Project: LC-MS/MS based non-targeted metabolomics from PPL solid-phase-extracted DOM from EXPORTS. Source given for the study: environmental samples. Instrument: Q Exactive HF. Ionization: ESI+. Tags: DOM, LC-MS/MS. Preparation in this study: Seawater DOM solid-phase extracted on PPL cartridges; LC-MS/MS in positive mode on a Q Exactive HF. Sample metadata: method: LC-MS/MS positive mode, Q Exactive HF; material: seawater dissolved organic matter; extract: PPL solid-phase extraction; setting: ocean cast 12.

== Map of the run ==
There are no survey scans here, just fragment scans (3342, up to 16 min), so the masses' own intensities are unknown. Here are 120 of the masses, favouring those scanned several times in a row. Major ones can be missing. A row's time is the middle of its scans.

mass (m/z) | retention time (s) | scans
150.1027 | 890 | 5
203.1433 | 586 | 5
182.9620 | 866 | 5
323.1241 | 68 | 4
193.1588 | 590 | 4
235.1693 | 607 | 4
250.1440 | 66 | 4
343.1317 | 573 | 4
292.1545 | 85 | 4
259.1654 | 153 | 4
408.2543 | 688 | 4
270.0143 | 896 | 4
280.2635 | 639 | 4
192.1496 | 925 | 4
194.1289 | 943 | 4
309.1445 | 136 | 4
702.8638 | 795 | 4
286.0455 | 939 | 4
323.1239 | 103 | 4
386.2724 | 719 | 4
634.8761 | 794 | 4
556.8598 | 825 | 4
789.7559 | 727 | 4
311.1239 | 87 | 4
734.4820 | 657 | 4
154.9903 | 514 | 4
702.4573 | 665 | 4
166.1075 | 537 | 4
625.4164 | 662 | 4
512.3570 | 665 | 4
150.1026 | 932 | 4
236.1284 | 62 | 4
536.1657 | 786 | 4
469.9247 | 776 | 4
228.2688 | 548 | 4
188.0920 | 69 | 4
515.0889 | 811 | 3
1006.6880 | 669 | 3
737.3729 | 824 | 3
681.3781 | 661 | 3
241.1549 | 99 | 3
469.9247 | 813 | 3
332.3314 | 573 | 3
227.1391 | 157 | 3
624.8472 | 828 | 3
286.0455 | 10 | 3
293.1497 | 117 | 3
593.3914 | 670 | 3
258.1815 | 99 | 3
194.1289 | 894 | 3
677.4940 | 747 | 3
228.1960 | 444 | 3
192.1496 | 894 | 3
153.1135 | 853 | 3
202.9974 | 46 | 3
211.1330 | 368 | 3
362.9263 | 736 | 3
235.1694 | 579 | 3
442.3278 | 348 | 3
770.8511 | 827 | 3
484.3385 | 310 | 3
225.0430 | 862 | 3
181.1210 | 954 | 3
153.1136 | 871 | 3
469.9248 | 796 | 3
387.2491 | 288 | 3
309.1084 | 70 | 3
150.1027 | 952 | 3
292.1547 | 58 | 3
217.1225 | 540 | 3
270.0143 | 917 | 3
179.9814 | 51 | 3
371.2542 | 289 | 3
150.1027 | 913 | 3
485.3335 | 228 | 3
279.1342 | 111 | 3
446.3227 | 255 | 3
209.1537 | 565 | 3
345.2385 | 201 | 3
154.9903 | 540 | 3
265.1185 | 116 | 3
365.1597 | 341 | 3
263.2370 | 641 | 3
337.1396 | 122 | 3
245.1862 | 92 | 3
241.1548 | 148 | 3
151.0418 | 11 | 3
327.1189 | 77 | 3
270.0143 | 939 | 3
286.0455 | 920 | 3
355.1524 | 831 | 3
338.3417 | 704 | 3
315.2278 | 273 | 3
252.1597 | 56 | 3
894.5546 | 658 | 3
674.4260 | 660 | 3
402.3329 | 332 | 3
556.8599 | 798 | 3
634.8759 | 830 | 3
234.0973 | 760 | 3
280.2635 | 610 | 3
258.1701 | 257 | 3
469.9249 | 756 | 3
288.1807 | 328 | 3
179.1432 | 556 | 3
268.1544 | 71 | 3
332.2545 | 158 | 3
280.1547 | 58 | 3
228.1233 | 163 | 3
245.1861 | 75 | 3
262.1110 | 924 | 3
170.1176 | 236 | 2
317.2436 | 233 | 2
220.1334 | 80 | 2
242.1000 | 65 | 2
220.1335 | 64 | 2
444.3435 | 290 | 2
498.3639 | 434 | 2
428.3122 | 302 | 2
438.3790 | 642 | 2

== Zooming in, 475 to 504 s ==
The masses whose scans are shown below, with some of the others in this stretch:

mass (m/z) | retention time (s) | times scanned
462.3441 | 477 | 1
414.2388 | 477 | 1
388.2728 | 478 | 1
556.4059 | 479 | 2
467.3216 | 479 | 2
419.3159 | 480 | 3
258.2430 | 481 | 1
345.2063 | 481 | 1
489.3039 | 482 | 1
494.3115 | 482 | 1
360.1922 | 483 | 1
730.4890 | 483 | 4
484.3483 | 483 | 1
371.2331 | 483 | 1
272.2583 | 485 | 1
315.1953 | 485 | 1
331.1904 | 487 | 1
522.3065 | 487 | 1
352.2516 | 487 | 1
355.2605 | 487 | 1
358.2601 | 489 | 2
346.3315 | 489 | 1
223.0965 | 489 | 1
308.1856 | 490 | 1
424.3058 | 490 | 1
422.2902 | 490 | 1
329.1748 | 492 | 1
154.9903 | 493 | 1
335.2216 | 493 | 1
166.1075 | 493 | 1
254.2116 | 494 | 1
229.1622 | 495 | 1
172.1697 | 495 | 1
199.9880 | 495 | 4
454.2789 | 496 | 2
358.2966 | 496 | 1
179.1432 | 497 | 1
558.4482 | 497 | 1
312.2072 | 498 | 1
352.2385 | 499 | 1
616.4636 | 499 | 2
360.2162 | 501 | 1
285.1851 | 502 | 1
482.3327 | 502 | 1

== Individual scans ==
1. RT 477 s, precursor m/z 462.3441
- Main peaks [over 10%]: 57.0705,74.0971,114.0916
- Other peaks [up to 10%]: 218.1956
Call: Fragments with one fitting formula: 114.0916 C6H12NO+, 74.0971 C4H12N+, 57.0705 C4H9+. Tentative formulas, best first: C24H48NO7+ 0.14.

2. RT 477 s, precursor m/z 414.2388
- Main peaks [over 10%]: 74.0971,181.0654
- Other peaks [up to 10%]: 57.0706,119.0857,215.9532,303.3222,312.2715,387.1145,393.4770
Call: Fragments with one fitting formula: 74.0971 C4H12N+. Tentative formulas, best first: C23H32N3O4+ 0.59. Top candidate: [M+H]+ of C23H31N3O4.

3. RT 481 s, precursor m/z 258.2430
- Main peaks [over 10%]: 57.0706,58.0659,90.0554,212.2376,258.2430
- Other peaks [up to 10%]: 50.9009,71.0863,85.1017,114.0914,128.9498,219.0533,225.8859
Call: C15H32NO2+; most likely C15H31NO2 as [M+H]+. No structure assigned. (p = 0.95).
Structure candidates for C15H31NO2 [M+H]+, most likely first:
N-Dodecylsarcosinate, CCCCCCCCCCCCN(C)CC(=O)O 33%
none of these 67%

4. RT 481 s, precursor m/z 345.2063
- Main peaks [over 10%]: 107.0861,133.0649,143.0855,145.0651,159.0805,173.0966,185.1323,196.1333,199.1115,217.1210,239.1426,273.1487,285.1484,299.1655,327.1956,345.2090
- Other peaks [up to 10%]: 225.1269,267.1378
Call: Losses from the precursor: H2O to 327.1956, C2H6O to 299.1655. C21H29O4+; most likely C21H28O4 as [M+H]+. No structure assigned. (p = 0.72).
Structure candidates for C21H28O4 [M+H]+, most likely first:
Methyl 15-hydroxy-7-oxodehydroabietate, COC(=O)C1(C)CCCC2(C)c3ccc(C(C)(C)O)cc3C(=O)CC12 8%
CC(C)c1cc2c(cc1C(=O)O)C1(C)CCCC(C)(C(=O)O)C1CC2 7%
CC12CCC3c4ccc(O)cc4CCC3C1C(CCC(=O)O)CC2O 4%
CCC(C)(O)c1ccc2c(c1)C(=O)CC1C(C)(C(=O)O)CCCC21C (in silico) 3%
none of these 78%

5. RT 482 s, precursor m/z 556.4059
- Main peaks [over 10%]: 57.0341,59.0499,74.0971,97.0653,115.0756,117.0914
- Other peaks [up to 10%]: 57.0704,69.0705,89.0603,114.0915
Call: Fragments with one fitting formula: 117.0914 C6H13O2+, 115.0756 C6H11O2+, 97.0653 C6H9O+, 74.0971 C4H12N+, 57.0341 C3H5O+.

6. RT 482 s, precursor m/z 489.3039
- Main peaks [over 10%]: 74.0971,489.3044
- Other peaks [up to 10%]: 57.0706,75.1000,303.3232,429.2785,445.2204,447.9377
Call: Ion formula C23H46NaO9+; adduct and structure open. Another ion of the same compound would help confirm this.

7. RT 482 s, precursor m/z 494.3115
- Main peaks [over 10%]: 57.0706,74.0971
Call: Best ion formula, uncertain: C27H44NO7+. Another ion of the same compound would help confirm this. (p = 0.81)

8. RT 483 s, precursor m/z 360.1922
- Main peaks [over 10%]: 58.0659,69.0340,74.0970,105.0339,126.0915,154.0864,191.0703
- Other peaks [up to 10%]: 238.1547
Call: Best ion formula, uncertain: C19H26N3O4+. (p = 0.58)

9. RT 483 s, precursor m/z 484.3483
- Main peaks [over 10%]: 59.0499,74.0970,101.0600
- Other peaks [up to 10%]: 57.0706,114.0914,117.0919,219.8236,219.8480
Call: Ion formula C23H50NO9+; adduct and structure open. This scan alone may not settle the call. (p = 0.97)

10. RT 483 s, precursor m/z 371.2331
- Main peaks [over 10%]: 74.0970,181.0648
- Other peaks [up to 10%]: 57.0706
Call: Peaks explained: 181.0648 C13H9O+, 74.0970 C4H12N+, 57.0706 C4H9+. Best ion formula, uncertain: C22H31N2O3+. (p = 0.76)

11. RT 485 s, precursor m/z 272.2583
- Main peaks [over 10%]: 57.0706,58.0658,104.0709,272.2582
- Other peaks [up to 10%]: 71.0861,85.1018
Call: Peaks explained: 104.0709 C4H10NO2+, 71.0861 C5H11+, 58.0658 C3H8N+, 57.0706 C4H9+. Likely 2-(Dodecyldimethylammonio)acetate, CCCCCCCCCCCC[N+](C)(C)CC(=O)[O-] or a close isomer (C16H33NO2, [M+H]+). (p = 0.82) Class: Carboxylic acids and derivatives.

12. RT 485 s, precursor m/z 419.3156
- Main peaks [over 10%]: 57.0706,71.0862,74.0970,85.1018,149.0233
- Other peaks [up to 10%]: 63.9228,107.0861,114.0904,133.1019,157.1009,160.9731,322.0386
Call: C26H43O4+; most likely C26H42O4 as [M+H]+. No structure assigned. (p = 0.95) Class: Benzene and substituted derivatives.

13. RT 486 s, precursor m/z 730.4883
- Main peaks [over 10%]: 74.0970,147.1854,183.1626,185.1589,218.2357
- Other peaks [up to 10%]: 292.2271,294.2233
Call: Fragments with one fitting formula: 74.0970 C4H12N+. Tentative formulas, best first: C42H68NO9+ 0.36.

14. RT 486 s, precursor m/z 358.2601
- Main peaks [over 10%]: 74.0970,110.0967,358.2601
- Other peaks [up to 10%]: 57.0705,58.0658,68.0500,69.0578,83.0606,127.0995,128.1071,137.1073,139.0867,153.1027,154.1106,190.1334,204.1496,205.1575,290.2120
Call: Fragments with one fitting formula: 137.1073 C8H13N2+, 110.0967 C7H12N+, 83.0606 C4H7N2+, 74.0970 C4H12N+, 57.0705 C4H9+. Tentative formulas, best first: C19H36NO5+ 0.20; C20H32N5O+ 0.11.

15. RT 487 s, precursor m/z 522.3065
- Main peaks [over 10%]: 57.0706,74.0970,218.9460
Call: Best ion formula, uncertain: C28H44NO8+. (p = 0.69).
Structure candidates for C28H43NO8 [M+H]+, most likely first:
CCC(C)NC(Cc1ccc(OC(=O)C(C)(C)C)c(OC(=O)C(C)(C)C)c1)(OC(=O)C(C)(C)C)C(=O)O 10%
CCC(C)NC(Cc1ccc(OC(=O)C(C)(C)C)c(OC(=O)C(C)(C)C)c1)(OC(=O)C(C)CC)C(=O)O 3%
none of these 87%

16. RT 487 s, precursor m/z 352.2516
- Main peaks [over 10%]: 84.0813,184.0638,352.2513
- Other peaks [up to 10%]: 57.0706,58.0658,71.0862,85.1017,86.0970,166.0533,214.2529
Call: Ion formula C17H38NO4S+; adduct and structure open. (p = 0.99)

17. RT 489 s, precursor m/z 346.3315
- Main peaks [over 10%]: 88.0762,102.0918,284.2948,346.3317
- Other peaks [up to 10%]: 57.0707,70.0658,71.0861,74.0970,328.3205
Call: Fragments: 284.2948 C18H38NO+, 102.0918 C5H12NO+, 88.0762 C4H10NO+, 70.0658 C4H8N+. [M+H]+ of C20H43NO3; a weak lead is 2-[2-(2-hydroxyethoxy)ethyl-tetradecylamino]ethanol, CCCCCCCCCCCCCCN(CCO)CCOCCO or something close to it. (p = 0.53)

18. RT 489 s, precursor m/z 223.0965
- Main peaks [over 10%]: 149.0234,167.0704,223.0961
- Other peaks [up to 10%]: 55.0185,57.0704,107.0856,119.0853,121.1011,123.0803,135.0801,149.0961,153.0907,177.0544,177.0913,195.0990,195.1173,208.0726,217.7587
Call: Losses from the precursor: CH2O2 to 177.0913, C2H6O to 177.0544, C2H2O3 to 149.0961. C12H15O4+; most likely C12H14O4 as [M+H]+. No structure assigned. (p = 0.77)

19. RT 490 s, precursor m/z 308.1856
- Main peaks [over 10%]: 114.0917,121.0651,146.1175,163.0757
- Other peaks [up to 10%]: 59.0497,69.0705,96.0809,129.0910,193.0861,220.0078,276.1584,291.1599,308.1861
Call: Ion formula C17H26NO4+; adduct and structure open. (p = 1.00)

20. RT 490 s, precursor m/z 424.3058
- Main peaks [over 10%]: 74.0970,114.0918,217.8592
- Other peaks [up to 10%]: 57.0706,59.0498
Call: Peaks explained: 114.0918 C6H12NO+, 74.0970 C4H12N+, 59.0498 C3H7O+, 57.0706 C4H9+. Best ion formula, uncertain: C24H42NO5+. (p = 0.72)

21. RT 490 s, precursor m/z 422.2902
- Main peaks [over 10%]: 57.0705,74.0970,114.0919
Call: Best ion formula, uncertain: C24H40NO5+. This scan alone may not settle the call. (p = 0.87)

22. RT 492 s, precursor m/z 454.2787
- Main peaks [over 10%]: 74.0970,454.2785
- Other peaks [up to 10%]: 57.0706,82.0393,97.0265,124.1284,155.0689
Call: Fragments with one fitting formula: 74.0970 C4H12N+, 57.0706 C4H9+.

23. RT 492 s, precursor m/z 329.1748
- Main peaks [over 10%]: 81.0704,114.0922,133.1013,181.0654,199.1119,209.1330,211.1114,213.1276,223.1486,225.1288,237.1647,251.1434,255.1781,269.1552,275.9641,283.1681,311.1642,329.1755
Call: Losses from the precursor: H2O to 311.1642, C2H4O2 to 269.1552. Ion formula C20H25O4+; adduct and structure open. (p = 0.98).
Structure candidates for C20H24O4 [M+H]+, most likely first:
Bharangin, CC(C)C1=CC2=CC=C3C(C)(C)CC(=O)OC3(C)CC2=C(O)C1=O 17%
CC(C)C1=CC2=CC=C3C(C)(CC(=O)OC3(C)C)CC2=C(O)C1=O 4%
none of these 79%

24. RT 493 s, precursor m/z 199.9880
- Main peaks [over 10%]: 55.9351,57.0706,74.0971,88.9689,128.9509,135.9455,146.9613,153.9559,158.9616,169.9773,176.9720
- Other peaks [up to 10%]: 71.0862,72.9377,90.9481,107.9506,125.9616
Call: Likely inorganic or metal-containing ion. (p = 0.80)

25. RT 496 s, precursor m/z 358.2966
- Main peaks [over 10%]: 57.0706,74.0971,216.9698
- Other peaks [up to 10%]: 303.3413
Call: Ion formula C20H40NO4+; adduct and structure open. (p = 0.96)

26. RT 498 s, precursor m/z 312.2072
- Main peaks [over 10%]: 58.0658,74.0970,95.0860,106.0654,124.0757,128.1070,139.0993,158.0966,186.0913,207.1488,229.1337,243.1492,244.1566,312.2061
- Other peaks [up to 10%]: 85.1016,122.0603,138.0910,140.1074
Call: Best formula C19H25N3O as [M+H]+; not identified further.

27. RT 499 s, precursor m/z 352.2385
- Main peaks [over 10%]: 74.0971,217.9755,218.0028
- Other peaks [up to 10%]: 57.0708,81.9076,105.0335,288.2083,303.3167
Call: Fragments with one fitting formula: 105.0335 C7H5O+, 74.0971 C4H12N+. Tentative formulas, best first: C22H30N3O+ 0.61. Top candidate: [M+H]+ of C22H29N3O.

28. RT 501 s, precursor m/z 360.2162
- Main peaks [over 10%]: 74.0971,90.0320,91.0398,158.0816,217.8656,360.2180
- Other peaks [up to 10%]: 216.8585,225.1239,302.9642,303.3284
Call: Fragments with one fitting formula: 158.0816 C7H12NO3+, 74.0971 C4H12N+.

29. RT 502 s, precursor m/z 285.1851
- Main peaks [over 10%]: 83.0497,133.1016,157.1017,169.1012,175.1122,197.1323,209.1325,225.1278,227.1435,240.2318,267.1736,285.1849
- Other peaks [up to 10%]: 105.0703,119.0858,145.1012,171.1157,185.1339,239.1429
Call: Fragments: 209.1325 C16H17+, 197.1323 C15H17+, 157.1017 C12H13+, 133.1016 C10H13+. Ion formula C19H25O2+; adduct and structure open. (p = 1.00).
Structure candidates, most likely first:
Androsta-4,6-diene-3,17-dione, CC12CCC3C(C=CC4=CC(=O)CCC43C)C1CCC2=O as [M+H]+ 25%
6beta-hydroxyandrost-4-ene-3,17-dione, CC12CCC3C(CC(O)C4=CC(=O)CCC43C)C1CCC2=O as [M+H-H2O]+ 4%
CC12CCC3C4(C)CCC(=O)C=C4CCC3(O)C1CCC2=O as [M+H-H2O]+ 3%
none of these 68%

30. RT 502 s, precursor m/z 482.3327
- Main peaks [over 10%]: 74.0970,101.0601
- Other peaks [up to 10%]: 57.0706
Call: Tentative formulas, best first: C23H48NO9+ 0.57. Under C23H48NO9+: assigned ions: 101.0601 C5H9O2+, 57.0706 C4H9+.

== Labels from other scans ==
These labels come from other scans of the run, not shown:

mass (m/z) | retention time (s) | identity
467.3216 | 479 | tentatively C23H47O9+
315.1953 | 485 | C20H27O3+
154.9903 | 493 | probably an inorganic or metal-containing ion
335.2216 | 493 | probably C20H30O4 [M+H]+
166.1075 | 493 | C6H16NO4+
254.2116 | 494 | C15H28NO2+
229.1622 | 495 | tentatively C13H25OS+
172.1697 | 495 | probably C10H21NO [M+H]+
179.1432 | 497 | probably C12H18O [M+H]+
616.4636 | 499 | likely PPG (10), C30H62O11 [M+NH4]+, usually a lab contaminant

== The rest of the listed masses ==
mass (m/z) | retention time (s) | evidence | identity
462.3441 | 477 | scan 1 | unknown
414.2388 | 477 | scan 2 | unknown
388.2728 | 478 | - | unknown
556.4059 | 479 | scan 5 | unknown
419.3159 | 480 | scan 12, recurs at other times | probably C26H42O4 [M+H]+ (perhaps background, or a peak's tail)
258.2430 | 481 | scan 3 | probably C15H31NO2 [M+H]+
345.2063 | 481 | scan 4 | probably C21H28O4 [M+H]+
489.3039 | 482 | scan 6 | probably C23H46NaO9+
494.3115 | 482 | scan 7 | tentatively C27H44NO7+
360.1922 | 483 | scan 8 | tentatively C19H26N3O4+
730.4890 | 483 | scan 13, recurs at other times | unknown (perhaps background, or a peak's tail)
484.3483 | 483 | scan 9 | probably C23H50NO9+
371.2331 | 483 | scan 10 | tentatively C22H31N2O3+
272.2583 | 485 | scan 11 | likely 2-(Dodecyldimethylammonio)acetate or an isomer, C16H33NO2 [M+H]+, usually a lab contaminant
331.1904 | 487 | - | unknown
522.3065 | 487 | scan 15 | tentatively C28H44NO8+
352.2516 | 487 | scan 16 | C17H38NO4S+
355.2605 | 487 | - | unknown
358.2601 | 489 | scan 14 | unknown
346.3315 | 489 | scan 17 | tentatively 2-[2-(2-hydroxyethoxy)ethyl-tetradecylamino]ethanol or an isomer, C20H43NO3 [M+H]+, usually a lab contaminant
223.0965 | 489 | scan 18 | probably C12H14O4 [M+H]+
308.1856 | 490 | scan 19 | C17H26NO4+
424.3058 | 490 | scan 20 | tentatively C24H42NO5+
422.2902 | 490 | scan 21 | tentatively C24H40NO5+
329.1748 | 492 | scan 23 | C20H25O4+
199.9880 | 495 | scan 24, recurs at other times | probably an inorganic or metal-containing ion (perhaps background, or a peak's tail)
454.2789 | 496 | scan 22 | unknown
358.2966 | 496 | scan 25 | C20H40NO4+
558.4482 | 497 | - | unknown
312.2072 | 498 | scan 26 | probably C19H25N3O [M+H]+
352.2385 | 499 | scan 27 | unknown
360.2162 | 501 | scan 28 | unknown
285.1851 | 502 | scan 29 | C19H25O2+
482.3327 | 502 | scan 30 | unknown